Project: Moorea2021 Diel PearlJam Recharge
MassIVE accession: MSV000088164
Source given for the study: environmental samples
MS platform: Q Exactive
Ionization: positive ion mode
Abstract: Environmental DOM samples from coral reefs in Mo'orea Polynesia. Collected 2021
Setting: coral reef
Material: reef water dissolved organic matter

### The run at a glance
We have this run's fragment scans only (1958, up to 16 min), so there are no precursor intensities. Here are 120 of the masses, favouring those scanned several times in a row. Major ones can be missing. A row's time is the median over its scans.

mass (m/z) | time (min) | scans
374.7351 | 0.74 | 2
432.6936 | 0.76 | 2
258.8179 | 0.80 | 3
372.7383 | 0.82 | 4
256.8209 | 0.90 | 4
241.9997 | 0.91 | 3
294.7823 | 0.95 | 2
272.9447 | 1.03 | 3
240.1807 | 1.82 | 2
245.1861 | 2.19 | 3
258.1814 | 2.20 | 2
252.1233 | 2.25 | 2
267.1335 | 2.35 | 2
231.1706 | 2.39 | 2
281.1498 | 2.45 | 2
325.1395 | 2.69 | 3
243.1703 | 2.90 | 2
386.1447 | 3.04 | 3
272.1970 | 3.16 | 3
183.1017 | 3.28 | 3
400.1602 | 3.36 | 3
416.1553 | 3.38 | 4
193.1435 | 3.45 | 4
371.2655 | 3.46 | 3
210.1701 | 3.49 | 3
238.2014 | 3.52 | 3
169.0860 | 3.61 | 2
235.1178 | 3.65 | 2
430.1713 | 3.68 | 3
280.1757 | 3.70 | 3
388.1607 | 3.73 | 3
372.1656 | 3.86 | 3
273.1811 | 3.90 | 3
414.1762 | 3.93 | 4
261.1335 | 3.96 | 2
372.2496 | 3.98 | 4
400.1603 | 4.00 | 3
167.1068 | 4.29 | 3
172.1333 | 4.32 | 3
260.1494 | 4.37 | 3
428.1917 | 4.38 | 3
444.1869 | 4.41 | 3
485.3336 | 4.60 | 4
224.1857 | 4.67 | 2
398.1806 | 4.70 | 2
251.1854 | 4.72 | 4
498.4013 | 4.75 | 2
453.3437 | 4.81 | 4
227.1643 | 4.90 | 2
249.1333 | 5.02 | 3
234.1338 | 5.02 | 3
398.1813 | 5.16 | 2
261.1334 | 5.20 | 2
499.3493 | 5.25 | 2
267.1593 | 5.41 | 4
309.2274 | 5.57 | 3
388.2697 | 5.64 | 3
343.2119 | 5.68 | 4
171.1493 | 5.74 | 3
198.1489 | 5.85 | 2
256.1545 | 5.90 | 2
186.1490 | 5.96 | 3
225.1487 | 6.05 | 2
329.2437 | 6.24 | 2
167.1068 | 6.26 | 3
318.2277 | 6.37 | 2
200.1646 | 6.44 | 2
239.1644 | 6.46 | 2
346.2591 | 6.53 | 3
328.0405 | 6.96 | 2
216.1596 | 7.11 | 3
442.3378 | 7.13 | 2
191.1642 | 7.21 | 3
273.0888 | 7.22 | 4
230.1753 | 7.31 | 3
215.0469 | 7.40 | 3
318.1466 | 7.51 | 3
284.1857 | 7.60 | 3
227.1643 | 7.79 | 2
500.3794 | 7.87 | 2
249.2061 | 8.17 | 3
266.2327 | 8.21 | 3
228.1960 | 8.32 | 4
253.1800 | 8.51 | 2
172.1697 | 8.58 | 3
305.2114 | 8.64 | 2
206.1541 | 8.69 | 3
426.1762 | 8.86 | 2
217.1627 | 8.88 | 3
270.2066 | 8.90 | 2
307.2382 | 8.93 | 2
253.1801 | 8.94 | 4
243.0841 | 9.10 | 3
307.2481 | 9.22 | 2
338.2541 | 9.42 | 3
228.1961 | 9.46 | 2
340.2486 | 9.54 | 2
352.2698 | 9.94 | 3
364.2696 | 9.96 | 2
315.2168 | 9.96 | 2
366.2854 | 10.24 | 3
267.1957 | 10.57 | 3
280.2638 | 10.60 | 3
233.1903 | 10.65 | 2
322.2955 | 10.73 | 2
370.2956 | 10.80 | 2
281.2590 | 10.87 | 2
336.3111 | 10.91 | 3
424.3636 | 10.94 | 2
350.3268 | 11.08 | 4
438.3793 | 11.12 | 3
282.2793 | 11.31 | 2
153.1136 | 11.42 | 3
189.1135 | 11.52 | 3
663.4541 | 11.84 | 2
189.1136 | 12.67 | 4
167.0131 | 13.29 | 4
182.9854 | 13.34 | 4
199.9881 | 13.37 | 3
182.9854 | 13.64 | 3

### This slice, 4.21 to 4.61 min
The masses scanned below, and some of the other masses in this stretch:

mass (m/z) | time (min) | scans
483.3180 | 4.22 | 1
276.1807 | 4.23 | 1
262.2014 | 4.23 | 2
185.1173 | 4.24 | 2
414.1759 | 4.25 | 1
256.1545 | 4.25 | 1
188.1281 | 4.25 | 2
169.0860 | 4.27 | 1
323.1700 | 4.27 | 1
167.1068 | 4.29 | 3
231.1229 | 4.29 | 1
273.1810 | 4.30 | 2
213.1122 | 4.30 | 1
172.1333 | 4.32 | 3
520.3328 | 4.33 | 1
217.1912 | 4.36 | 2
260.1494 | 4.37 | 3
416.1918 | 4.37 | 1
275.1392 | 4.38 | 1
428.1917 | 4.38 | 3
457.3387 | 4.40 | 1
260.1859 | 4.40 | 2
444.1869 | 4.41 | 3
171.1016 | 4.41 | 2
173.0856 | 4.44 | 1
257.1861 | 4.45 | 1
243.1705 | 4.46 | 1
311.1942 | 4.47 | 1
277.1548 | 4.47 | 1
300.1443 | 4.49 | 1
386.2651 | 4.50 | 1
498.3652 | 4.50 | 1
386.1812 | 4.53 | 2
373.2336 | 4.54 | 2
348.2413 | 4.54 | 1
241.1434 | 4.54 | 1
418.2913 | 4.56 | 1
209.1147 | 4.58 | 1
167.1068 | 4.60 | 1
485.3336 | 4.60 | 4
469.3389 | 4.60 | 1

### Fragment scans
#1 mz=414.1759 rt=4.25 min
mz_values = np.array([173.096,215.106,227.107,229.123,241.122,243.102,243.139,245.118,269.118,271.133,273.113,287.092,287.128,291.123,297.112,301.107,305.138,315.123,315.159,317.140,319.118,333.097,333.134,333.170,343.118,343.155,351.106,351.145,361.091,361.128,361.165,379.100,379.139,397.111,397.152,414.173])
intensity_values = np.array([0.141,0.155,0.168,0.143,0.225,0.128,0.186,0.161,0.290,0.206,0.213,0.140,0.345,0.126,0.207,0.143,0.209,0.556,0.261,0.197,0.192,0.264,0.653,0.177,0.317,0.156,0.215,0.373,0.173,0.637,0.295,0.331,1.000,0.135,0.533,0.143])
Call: C19H28NO9+; most likely C19H24O9 as [M+NH4]+. No structure assigned. (p = 0.97).
Peak assignments: 414.173: C19H28NO9+ (precursor); 379.139: C19H23O8+ (H2O + NH3 lost); 361.128: C19H21O7+ (2 H2O + NH3 lost); 351.145: C18H23O7+ (CH5NO2 lost); 343.118: C19H19O6+; 333.134: C18H21O6+; 333.097: C17H17O7+; 319.118: C17H19O6+; 315.123: C18H19O5+; 305.138: C17H21O5+; 301.107: C17H17O5+; 297.112: C18H17O4+; 291.123: C16H19O5+; 287.128: C17H19O4+; 287.092: C16H15O5+; 273.113: C16H17O4+; 271.133: C17H19O3+; 269.118: C17H17O3+; 245.118: C15H17O3+; 243.139: C16H19O2+; 241.122: C16H17O2+; 229.123: C15H17O2+; 227.107: C15H15O2+; 215.106: C14H15O2+; 173.096: C12H13O+

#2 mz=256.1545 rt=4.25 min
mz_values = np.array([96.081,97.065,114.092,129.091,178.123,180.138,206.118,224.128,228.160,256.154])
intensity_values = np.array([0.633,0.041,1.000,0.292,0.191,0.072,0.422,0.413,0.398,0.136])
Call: The ion is C13H22NO4+. (p = 1.00).
Peak assignments: 256.154: C13H22NO4+ (precursor); 228.160: C12H22NO3+ (CO lost); 224.128: C12H18NO3+ (CH4O lost); 206.118: C12H16NO2+; 180.138: C11H18NO+ (C2H4O3 lost); 178.123: C11H16NO+ (C2H6O3 lost); 129.091: C7H13O2+; 114.092: C6H12NO+; 97.065: C6H9O+; 96.081: C6H10N+

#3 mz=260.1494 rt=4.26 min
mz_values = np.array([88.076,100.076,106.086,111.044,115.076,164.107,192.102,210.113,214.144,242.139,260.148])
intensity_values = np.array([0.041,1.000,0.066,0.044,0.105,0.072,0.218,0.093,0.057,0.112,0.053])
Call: C12H22NO5+; most likely C12H21NO5 as [M+H]+. No structure assigned. (p = 0.99).
Structure candidates for C12H21NO5 [M+H]+, most likely first: O=C(O)CCCCCC(=O)NCCCCC(=O)O (in silico) 11%; 6-(5-carboxypentylamino)-6-oxohexanoic acid, O=C(O)CCCCCNC(=O)CCCCC(=O)O 4%; CC(C)C(NC(=O)CCCCCC(=O)O)C(=O)O (in silico) 3%; something else 82%
Peak assignments: 260.148: C12H22NO5+ (precursor); 242.139: C12H20NO4+ (H2O lost); 214.144: C11H20NO3+ (CH2O2 lost); 210.113: C11H16NO3+; 192.102: C11H14NO2+; 164.107: C10H14NO+; 115.076: C6H11O2+; 111.044: C6H7O2+; 106.086: C4H12NO2+; 100.076: C5H10NO+; 88.076: C4H10NO+

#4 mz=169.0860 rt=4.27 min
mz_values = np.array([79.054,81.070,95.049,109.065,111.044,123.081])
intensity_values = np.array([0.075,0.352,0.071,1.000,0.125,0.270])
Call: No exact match. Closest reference: Vanylglycol, COc1cc(C(O)CO)ccc1O ([M+H-H2O]+ 167.0703), shifted by +2.0157 (+H2). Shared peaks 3, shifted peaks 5. That gives C9H13O3+. The link is tentative.
Peak assignments: 123.081: C8H11O+ (CH2O2 lost); 111.044: C6H7O2+ (C3H6O lost); 109.065: C7H9O+ (C2H4O2 lost); 95.049: C6H7O+ (C3H6O2 lost); 81.070: C6H9+ (C3H4O3 lost); 79.054: C6H7+ (C3H6O3 lost)

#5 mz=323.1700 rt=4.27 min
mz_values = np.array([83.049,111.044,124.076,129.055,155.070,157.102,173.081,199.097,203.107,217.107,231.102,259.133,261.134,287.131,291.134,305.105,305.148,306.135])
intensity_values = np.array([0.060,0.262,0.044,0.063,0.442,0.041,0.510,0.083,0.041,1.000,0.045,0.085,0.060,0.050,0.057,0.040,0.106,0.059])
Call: The ion is C14H27O8+. (p = 0.98).
Peak assignments: 261.134: C12H21O6+ (C2H6O2 lost); 217.107: C10H17O5+; 203.107: C13H15O2+; 173.081: C8H13O4+; 157.102: C12H13+; 155.070: C8H11O3+; 129.055: C6H9O3+; 111.044: C6H7O2+; 83.049: C5H7O+

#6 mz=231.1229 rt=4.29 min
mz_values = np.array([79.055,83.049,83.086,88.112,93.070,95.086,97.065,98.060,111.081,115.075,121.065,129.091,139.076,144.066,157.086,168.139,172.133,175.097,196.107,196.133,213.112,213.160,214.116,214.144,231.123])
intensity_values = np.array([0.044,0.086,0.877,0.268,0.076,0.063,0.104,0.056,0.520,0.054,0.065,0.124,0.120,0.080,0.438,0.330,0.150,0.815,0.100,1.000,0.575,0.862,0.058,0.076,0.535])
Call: The ion is C11H19O5+. (p = 0.97).
Structure candidates for C11H18O5 [M+H]+, most likely first: 8-(oxiran-2-ylmethoxy)-8-oxooctanoic acid, O=C(O)CCCCCCC(=O)OCC1CO1 10%; something else 90%
Peak assignments: 231.123: C11H19O5+ (precursor); 213.112: C11H17O4+ (H2O lost); 175.097: C8H15O4+ (C3H4O lost); 157.086: C8H13O3+ (C3H6O2 lost); 139.076: C8H11O2+ (C3H8O3 lost); 129.091: C7H13O2+; 121.065: C8H9O+; 115.075: C6H11O2+; 111.081: C7H11O+; 97.065: C6H9O+; 95.086: C7H11+; 93.070: C7H9+; 83.086: C6H11+; 83.049: C5H7O+; 79.055: C6H7+

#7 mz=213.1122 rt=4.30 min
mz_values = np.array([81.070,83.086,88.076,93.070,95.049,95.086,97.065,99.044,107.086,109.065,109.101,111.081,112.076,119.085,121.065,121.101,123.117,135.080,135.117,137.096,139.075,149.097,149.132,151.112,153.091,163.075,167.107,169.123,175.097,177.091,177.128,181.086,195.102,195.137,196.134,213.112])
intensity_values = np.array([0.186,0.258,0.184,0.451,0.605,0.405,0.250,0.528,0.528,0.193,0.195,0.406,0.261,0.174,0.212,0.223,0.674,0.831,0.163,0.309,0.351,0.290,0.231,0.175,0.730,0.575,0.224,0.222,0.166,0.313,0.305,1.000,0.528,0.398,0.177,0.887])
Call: The ion is C11H17O4+. (p = 0.99).
Peak assignments: 213.112: C11H17O4+ (precursor); 195.102: C11H15O3+ (H2O lost); 181.086: C10H13O3+ (CH4O lost); 177.091: C11H13O2+ (2 H2O lost); 175.097: C8H15O4+ (C3H2 lost); 169.123: C10H17O2+ (CO2 lost); 167.107: C10H15O2+ (CH2O2 lost); 163.075: C10H11O2+; 153.091: C9H13O2+ (C2H4O2 lost); 151.112: C10H15O+ (CH2O3 lost); 149.097: C10H13O+ (CH2O2 + H2O lost); 139.075: C8H11O2+ (C3H6O2 lost); 137.096: C9H13O+ (C2H4O3 lost); 135.117: C10H15+ (CH2O4 lost); 135.080: C9H11O+ (C2H6O3 lost); 123.117: C9H15+ (C2H2O4 lost); 121.101: C9H13+ (C2H4O4 lost); 121.065: C8H9O+ (C3H8O3 lost); 119.085: C9H11+ (C2H6O4 lost); 111.081: C7H11O+; 109.101: C8H13+; 109.065: C7H9O+; 107.086: C8H11+; 99.044: C5H7O2+; 97.065: C6H9O+; 95.086: C7H11+; 95.049: C6H7O+; 93.070: C7H9+; 83.086: C6H11+; 81.070: C6H9+

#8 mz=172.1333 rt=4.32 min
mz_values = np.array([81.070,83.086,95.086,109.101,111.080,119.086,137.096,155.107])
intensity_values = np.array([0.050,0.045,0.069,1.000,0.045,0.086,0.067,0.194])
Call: The ion is C9H18NO2+. (p = 1.00).
Peak assignments: 155.107: C9H15O2+ (NH3 lost); 137.096: C9H13O+ (H2O + NH3 lost); 119.086: C9H11+ (2 H2O + NH3 lost); 111.080: C7H11O+ (C2H7NO lost); 109.101: C8H13+ (CH5NO2 lost); 95.086: C7H11+ (C2H7NO2 lost); 83.086: C6H11+ (C3H7NO2 lost); 81.070: C6H9+ (C3H9NO2 lost)

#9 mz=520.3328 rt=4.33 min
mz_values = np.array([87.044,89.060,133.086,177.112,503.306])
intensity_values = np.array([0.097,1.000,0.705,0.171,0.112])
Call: Neutral formula C22H46O12 ([M+NH4]+); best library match undecaethylene glycol, SMILES OCCOCCOCCOCCOCCOCCOCCOCCOCCOCCOCCO.
Peak assignments: 503.306: C22H47O12+ (NH3 lost); 177.112: C8H17O4+; 133.086: C6H13O3+; 89.060: C4H9O2+; 87.044: C4H7O2+

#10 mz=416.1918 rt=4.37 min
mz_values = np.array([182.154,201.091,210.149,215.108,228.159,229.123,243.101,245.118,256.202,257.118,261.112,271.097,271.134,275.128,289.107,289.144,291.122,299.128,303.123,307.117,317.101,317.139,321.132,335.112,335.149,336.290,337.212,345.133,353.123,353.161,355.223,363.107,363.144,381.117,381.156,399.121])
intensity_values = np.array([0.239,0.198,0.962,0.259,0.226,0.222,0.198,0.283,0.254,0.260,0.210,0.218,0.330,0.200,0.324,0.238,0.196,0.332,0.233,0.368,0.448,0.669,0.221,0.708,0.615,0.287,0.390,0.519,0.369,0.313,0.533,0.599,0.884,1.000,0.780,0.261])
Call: The ion is C19H30NO9+. (p = 0.99).
Peak assignments: 381.156: C19H25O8+ (H2O + NH3 lost); 363.144: C19H23O7+ (2 H2O + NH3 lost); 353.161: C18H25O7+ (CH5NO2 lost); 353.123: C17H21O8+; 345.133: C19H21O6+; 335.149: C18H23O6+; 335.112: C17H19O7+; 317.139: C18H21O5+; 317.101: C17H17O6+; 307.117: C16H19O6+; 303.123: C17H19O5+; 299.128: C18H19O4+; 289.144: C17H21O4+; 289.107: C16H17O5+; 275.128: C16H19O4+; 271.134: C17H19O3+; 271.097: C16H15O4+; 257.118: C16H17O3+; 228.159: C12H22NO3+; 215.108: C14H15O2+; 210.149: C12H20NO2+; 201.091: C13H13O2+; 182.154: C11H20NO+

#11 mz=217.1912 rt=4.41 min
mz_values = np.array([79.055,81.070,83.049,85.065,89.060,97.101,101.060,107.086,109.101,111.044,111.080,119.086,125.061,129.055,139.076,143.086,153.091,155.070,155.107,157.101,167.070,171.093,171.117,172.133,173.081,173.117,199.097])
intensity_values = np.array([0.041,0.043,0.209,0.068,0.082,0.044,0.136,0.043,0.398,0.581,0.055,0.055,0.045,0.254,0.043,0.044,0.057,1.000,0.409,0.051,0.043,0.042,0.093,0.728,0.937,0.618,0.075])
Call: Losses from the precursor: C2H7N to 172.133. Low-mass fragments fit 172.133 C9H18NO2+, 109.101 C8H13+, 101.060 C5H9O2+, 89.060 C4H9O2+, 85.065 C5H9O+. Formula: undetermined. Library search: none.

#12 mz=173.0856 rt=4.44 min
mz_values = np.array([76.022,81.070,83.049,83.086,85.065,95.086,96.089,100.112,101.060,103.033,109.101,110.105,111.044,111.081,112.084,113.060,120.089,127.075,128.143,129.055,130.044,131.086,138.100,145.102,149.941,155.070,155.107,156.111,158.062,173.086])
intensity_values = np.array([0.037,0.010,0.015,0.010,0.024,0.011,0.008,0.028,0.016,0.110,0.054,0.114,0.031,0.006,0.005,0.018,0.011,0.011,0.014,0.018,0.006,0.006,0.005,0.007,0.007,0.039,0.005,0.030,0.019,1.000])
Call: Best ion formula, uncertain: C6H13N4S+.

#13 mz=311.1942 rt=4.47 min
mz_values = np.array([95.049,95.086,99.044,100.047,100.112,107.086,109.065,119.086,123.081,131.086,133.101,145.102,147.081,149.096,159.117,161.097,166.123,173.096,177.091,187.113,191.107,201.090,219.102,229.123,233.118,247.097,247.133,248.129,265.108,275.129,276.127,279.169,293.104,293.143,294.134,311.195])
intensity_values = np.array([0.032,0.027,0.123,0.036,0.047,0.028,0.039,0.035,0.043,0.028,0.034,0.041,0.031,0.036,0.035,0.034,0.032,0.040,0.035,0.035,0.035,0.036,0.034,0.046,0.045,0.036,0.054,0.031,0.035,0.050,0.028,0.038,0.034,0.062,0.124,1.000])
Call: Losses from the precursor: CH4O to 279.169. Low-mass fragments fit 109.065 C7H9O+, 107.086 C8H11+, 100.112 C6H14N+, 99.044 C5H7O2+, 95.086 C7H11+, 95.049 C6H7O+. Formula: undetermined. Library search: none.

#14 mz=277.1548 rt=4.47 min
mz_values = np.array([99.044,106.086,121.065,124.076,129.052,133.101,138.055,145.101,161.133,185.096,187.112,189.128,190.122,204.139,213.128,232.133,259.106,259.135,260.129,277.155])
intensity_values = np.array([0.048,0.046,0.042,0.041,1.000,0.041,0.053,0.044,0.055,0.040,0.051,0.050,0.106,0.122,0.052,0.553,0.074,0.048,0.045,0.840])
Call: The ion is C15H21N2O3+. A better scan would help confirm this.

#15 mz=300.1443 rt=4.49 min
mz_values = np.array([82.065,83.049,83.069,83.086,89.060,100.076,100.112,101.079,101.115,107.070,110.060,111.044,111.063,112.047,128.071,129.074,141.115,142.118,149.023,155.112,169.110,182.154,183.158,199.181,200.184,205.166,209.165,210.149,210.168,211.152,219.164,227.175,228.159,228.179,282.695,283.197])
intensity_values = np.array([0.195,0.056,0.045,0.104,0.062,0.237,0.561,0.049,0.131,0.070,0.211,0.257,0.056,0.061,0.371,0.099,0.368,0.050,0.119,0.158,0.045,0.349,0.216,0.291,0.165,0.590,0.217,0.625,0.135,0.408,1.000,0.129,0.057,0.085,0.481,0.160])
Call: The ion is C14H22NO6+. A better scan would help confirm this.

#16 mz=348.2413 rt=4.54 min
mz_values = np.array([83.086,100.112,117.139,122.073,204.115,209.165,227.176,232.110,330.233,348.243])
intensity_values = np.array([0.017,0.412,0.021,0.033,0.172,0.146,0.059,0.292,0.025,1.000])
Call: Best ion formula, uncertain: C17H35ClN3O2+. (p = 0.58).
Structure candidates for C17H34ClN3O2 [M+H]+, most likely first: NCCCCCCNC(=O)CCCCC(=O)NCCCCCCl (in silico) 17%; something else 83%
Peak assignments: 348.243: C17H35ClN3O2+ (precursor); 232.110: C11H19ClNO2+; 227.176: C12H23N2O2+; 204.115: C10H19ClNO+; 122.073: C5H13ClN+; 117.139: C6H17N2+; 100.112: C6H14N+; 83.086: C6H11+

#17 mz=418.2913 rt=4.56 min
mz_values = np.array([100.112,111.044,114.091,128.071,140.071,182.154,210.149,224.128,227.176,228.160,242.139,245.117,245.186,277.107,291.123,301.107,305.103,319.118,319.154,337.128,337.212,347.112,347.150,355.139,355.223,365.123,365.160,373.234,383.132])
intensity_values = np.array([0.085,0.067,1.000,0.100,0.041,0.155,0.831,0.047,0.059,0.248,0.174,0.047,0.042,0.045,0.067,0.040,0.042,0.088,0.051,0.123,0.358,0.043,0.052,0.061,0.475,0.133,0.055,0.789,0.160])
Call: Losses from the precursor: C2H7N to 373.234. Low-mass fragments fit 128.071 C6H10NO2+, 114.091 C6H12NO+, 111.044 C6H7O2+, 100.112 C6H14N+. Candidate ion formulas, none certain: C20H40N3O6+ 0.45. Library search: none.

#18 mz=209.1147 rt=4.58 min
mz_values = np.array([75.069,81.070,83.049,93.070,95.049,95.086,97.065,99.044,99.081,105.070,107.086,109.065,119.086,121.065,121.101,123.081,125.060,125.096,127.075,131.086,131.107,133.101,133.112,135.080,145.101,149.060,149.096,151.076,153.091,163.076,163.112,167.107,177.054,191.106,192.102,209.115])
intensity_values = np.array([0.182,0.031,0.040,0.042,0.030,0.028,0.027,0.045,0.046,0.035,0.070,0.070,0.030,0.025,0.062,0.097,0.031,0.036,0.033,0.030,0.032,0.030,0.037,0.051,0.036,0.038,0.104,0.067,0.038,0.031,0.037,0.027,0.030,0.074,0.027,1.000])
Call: Best ion formula, uncertain: C10H18NaO3+. The call may need more than this one scan. (p = 0.74).
Peak assignments: 209.115: C10H18NaO3+ (precursor); 167.107: C10H15O2+; 153.091: C9H13O2+; 149.096: C10H13O+; 135.080: C9H11O+; 133.101: C10H13+; 131.107: C7H15O2+ (C3H3NaO lost); 131.086: C10H11+; 127.075: C7H11O2+ (C3H7NaO lost); 125.096: C8H13O+ (C2H5NaO2 lost); 125.060: C7H9O2+; 123.081: C8H11O+; 121.101: C9H13+; 121.065: C8H9O+; 119.086: C9H11+; 109.065: C7H9O+; 107.086: C8H11+; 105.070: C8H9+; 99.081: C6H11O+; 99.044: C5H7O2+; 97.065: C6H9O+; 95.086: C7H11+; 95.049: C6H7O+; 93.070: C7H9+; 83.049: C5H7O+; 81.070: C6H9+

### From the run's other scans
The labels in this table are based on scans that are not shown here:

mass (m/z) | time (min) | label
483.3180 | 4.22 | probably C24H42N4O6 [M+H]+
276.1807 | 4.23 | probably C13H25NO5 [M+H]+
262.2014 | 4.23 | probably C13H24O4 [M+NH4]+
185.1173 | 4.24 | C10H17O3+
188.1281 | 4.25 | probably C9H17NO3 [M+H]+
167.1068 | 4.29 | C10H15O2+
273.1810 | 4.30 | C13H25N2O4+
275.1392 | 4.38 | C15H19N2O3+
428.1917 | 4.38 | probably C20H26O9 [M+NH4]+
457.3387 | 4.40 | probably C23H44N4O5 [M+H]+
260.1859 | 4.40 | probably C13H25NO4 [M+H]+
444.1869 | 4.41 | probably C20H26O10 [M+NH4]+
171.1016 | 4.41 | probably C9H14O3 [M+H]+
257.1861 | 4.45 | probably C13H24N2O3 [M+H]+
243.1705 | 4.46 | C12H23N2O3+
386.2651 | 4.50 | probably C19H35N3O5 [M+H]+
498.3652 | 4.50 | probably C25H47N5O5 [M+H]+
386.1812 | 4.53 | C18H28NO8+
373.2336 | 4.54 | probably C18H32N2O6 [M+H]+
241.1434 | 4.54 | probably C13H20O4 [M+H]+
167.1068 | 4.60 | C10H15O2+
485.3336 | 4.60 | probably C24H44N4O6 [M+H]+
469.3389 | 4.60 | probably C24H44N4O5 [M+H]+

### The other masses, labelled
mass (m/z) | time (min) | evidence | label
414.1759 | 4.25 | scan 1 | probably C19H24O9 [M+NH4]+
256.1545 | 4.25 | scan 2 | C13H22NO4+
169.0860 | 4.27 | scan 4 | C9H13O3+
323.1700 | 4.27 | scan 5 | C14H27O8+
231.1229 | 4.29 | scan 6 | C11H19O5+
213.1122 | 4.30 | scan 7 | C11H17O4+
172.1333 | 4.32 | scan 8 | C9H18NO2+
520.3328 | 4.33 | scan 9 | putatively undecaethylene glycol, C22H46O12 [M+NH4]+, usually a lab contaminant
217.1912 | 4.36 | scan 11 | unassigned
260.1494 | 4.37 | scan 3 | probably C12H21NO5 [M+H]+
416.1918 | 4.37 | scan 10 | C19H30NO9+
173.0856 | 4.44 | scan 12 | tentatively C6H13N4S+
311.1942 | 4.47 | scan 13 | unassigned
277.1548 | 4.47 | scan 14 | probably C15H21N2O3+
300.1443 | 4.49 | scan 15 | probably C14H22NO6+
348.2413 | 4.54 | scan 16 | tentatively C17H35ClN3O2+
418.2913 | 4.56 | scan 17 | unassigned
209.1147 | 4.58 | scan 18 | tentatively C10H18NaO3+